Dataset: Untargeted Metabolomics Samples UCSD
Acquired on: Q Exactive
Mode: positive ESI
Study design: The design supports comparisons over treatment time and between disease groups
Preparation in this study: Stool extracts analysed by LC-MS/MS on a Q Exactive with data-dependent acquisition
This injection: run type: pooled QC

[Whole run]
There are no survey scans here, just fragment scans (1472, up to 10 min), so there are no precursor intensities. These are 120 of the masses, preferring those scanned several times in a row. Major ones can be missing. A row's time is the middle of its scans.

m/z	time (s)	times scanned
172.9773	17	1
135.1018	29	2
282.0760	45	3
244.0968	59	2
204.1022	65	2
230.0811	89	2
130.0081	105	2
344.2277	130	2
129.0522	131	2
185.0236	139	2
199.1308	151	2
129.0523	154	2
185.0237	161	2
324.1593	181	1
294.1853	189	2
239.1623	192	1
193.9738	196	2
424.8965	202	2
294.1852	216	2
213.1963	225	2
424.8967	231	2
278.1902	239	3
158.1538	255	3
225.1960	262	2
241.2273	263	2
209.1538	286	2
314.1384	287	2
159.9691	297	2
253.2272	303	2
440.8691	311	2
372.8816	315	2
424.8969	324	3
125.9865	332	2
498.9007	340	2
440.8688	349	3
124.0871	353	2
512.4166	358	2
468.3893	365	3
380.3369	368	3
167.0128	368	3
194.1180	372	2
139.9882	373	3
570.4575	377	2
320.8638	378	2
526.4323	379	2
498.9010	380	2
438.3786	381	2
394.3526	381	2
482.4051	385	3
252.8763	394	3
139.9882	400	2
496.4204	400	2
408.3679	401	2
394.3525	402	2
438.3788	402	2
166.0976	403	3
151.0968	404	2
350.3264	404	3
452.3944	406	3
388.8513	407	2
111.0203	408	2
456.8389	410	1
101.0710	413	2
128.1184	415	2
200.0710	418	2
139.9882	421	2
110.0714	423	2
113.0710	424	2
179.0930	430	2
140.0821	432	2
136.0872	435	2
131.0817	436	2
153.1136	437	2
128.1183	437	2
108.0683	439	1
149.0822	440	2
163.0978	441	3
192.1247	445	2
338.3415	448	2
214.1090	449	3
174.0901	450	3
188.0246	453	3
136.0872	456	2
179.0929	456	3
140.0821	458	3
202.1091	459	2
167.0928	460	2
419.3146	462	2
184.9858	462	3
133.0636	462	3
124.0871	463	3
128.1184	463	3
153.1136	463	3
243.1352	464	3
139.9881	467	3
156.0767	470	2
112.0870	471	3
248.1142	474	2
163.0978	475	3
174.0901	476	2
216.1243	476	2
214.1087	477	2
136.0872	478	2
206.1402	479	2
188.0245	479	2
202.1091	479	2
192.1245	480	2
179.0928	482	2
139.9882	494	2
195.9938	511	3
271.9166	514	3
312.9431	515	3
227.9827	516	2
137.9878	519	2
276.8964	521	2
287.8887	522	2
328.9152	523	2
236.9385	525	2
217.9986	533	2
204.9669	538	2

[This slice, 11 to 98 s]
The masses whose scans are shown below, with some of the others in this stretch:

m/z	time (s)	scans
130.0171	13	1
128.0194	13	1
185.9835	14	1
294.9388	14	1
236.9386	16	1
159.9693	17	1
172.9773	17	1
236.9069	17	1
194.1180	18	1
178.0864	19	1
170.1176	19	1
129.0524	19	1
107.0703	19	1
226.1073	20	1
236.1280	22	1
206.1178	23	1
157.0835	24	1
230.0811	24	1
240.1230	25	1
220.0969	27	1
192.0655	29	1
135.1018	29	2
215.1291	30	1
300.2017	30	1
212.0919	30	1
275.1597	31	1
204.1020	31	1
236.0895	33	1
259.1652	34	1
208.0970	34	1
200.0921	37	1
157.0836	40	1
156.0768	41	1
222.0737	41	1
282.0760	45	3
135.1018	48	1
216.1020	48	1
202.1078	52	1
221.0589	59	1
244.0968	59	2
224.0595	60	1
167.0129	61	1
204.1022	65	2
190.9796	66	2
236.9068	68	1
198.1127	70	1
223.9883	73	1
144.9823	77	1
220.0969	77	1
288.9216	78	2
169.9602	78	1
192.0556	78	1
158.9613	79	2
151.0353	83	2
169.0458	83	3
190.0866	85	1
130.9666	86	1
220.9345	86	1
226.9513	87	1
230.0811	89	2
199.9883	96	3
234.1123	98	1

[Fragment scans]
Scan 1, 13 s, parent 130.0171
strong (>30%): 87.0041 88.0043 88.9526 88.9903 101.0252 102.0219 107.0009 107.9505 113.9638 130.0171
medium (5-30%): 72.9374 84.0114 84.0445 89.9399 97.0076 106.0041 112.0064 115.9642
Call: Precursor loses H2O to 112.0064, CO to 102.0219, CH2O2 to 84.0114. Formula: undetermined. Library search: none.

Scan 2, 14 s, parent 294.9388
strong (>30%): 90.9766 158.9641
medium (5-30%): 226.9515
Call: Likely salt cluster ion.

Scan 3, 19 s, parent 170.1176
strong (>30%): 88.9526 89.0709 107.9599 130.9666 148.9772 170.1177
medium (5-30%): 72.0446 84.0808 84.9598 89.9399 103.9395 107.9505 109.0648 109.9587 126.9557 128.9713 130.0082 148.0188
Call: Ion formula probably C9H16NO2+. Some main peaks are unassigned, so the spectrum may be mixed.

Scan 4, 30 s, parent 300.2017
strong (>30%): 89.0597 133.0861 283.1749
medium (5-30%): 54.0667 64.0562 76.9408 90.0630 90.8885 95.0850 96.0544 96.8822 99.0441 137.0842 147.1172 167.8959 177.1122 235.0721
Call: [M+NH4]+ of C12H26O7, probably Hexaethylene glycol, OCCOCCOCCOCCOCCOCCO.
Ranked candidates for C12H26O7 [M+NH4]+:
- Hexaethylene glycol, OCCOCCOCCOCCOCCOCCO, p=87%
- none of these, p=13%
Annotated peaks:
- m/z 89.0597 C4H9O2+ from *CCOCCO
- m/z 95.0850 C7H11+
- m/z 99.0441 C5H7O2+
- m/z 133.0861 C6H13O3+ from *CCOCCOCCO
- m/z 147.1172 C11H15+
- m/z 283.1749 C12H27O7+ loss of NH3

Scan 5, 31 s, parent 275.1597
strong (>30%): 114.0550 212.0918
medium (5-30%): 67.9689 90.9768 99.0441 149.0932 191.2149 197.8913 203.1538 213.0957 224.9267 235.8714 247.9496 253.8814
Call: Ranked ion formulas (unconfirmed): C12H23N2O5+, score 0.11. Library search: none.

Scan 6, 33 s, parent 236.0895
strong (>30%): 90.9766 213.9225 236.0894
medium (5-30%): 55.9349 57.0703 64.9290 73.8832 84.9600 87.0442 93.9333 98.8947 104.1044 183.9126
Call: Formula: undetermined. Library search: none.

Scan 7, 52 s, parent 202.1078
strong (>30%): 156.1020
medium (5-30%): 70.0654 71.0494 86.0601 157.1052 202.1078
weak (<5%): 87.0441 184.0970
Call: Ion C9H16NO4+, likely [M+H]+ of C9H15NO4; structure open.
Annotated peaks:
- m/z 70.0654 C4H8N+
- m/z 71.0494 C4H7O+
- m/z 86.0601 C4H8NO+
- m/z 87.0441 C4H7O2+
- m/z 156.1020 C8H14NO2+ loss of CH2O2
- m/z 184.0970 C9H14NO3+ loss of H2O
- m/z 202.1078 precursor

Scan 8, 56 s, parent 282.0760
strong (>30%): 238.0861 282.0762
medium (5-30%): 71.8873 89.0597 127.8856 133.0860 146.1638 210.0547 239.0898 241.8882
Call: Precursor loses CO2 to 238.0861. Ranked ion formulas (unconfirmed): C16H12NO4+, score 0.82. Assuming C16H12NO4+: assigned ions: 238.0861 C15H12NO2+, 210.0547 C13H8NO2+. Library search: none.

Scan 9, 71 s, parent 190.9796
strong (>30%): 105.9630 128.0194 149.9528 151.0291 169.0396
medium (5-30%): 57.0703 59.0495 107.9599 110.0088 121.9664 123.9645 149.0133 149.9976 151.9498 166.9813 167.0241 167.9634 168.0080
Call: Formula: undetermined. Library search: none.

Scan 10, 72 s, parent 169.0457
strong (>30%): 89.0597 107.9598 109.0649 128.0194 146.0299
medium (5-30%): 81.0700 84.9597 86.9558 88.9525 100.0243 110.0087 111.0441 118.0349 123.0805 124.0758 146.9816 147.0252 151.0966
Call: Formula: undetermined. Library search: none.

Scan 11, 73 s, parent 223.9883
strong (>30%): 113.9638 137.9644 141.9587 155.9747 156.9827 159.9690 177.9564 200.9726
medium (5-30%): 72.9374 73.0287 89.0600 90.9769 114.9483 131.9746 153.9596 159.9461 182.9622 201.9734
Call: Likely inorganic or metal-containing ion.

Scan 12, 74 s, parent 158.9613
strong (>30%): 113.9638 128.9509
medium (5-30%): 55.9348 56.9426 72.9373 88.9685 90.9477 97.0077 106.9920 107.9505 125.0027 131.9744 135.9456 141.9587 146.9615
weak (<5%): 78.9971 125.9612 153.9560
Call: Likely salt cluster ion.

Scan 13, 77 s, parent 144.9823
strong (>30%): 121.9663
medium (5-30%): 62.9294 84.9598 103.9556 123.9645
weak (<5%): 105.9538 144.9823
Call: Likely inorganic or metal-containing ion.

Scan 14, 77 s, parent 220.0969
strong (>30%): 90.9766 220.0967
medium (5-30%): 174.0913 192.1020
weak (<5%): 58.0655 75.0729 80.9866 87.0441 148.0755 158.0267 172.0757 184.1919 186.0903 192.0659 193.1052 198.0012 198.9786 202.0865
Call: Ion formula probably C12H14NO3+.

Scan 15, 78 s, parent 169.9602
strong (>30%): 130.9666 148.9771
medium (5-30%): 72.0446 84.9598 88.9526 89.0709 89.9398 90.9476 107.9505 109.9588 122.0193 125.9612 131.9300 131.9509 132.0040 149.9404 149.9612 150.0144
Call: Likely inorganic or metal-containing ion.

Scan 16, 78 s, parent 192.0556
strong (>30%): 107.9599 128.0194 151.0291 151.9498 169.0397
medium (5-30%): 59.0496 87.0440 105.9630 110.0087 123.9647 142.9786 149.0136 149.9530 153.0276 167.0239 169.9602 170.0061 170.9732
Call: Formula: undetermined. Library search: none.

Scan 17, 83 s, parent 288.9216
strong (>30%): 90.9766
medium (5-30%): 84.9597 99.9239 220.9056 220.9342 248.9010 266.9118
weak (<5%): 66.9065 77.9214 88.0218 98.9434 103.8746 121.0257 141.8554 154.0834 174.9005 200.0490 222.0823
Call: Likely inorganic or metal-containing ion.

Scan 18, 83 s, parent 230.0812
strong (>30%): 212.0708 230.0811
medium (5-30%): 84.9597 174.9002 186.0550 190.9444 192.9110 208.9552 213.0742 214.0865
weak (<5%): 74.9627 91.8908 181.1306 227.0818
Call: Ion C13H12NO3+, likely [M+H]+ of C13H11NO3; structure open. This scan alone may not settle the call.
Annotated peaks:
- m/z 186.0550 C11H8NO2+ loss of C2H4O
- m/z 212.0708 C13H10NO2+ loss of H2O
- m/z 230.0811 precursor

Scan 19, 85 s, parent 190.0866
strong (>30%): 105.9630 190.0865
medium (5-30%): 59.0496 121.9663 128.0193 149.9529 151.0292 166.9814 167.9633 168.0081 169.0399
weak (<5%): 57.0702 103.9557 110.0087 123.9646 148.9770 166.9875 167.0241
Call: Ion formula probably C11H12NO2+. May be an in-source fragment.

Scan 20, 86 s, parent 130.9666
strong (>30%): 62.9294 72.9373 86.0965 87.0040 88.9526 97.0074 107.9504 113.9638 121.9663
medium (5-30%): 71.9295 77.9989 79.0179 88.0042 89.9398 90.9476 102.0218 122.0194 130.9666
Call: Likely iron adduct ion: FeC2H5NO2+. This scan alone may not settle the call.

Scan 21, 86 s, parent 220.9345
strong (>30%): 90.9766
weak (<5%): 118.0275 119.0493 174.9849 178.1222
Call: Likely inorganic or metal-containing ion.

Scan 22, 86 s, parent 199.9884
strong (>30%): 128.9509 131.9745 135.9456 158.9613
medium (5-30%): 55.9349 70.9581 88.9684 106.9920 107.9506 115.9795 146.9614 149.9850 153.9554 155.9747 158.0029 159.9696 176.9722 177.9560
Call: Likely inorganic or metal-containing ion.

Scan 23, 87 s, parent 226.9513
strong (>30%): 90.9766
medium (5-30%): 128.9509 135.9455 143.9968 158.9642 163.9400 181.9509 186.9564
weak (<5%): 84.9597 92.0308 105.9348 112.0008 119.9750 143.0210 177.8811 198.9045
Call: Likely salt cluster ion.

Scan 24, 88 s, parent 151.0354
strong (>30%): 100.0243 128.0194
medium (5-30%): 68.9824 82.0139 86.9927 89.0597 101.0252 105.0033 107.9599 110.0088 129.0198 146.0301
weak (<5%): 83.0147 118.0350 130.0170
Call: Likely magnesium adduct ion: MgC5H7N2O2+.

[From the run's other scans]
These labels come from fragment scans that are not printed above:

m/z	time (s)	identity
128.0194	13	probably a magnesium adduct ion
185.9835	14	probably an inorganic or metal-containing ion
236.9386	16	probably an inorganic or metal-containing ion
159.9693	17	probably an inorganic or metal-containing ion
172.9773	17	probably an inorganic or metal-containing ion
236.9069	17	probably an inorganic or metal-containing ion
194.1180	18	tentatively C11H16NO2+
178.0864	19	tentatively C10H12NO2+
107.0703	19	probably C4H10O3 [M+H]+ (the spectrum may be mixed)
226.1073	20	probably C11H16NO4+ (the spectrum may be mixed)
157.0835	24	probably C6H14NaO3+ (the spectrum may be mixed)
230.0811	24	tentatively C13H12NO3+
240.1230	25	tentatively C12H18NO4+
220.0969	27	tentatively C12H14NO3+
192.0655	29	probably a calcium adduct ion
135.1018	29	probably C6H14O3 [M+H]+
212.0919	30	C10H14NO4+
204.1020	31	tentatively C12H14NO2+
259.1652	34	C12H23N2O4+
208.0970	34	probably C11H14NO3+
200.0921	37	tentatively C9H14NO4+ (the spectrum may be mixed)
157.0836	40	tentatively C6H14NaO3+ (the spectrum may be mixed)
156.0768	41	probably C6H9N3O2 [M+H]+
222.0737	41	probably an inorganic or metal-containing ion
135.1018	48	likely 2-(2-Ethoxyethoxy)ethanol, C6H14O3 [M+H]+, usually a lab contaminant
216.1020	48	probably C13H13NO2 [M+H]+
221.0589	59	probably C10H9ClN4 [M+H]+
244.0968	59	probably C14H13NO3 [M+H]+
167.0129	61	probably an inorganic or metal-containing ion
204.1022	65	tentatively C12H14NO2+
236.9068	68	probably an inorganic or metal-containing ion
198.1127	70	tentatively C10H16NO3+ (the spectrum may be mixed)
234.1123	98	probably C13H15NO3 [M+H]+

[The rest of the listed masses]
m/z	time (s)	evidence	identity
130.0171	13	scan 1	no label
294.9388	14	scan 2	probably a salt cluster ion
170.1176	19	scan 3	tentatively C9H16NO2+ (the spectrum may be mixed)
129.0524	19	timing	probably [M+Na]+ of the molecule that gives 107.0703 (C4H10O3)
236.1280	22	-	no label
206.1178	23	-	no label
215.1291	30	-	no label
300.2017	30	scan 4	likely Hexaethylene glycol, C12H26O7 [M+NH4]+, usually a lab contaminant
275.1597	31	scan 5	no label
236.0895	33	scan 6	no label
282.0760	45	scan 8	no label
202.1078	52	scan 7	probably C9H15NO4 [M+H]+
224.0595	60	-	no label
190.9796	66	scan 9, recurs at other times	no label (perhaps background, or a peak's tail)
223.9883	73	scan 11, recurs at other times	probably an inorganic or metal-containing ion (perhaps background, or a peak's tail)
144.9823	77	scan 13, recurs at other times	probably an inorganic or metal-containing ion (perhaps background, or a peak's tail)
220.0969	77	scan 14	tentatively C12H14NO3+
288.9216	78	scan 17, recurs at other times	probably an inorganic or metal-containing ion (perhaps background, or a peak's tail)
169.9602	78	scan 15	probably an inorganic or metal-containing ion
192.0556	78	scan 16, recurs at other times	no label (perhaps background, or a peak's tail)
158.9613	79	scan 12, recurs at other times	probably a salt cluster ion (perhaps background, or a peak's tail)
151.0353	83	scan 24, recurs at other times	probably a magnesium adduct ion (perhaps background, or a peak's tail)
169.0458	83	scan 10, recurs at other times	no label (perhaps background, or a peak's tail)
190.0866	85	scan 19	tentatively C11H12NO2+
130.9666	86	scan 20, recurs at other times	probably an iron adduct ion (perhaps background, or a peak's tail)
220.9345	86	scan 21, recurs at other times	probably an inorganic or metal-containing ion (perhaps background, or a peak's tail)
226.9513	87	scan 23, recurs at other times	probably a salt cluster ion (perhaps background, or a peak's tail)
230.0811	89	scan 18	probably C13H11NO3 [M+H]+
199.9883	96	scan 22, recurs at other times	probably an inorganic or metal-containing ion (perhaps background, or a peak's tail)

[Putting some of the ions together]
- At 19 s, 2 masses probably come from one molecule, C4H10O3: 107.0703 [M+H]+ and 129.0524 [M+Na]+.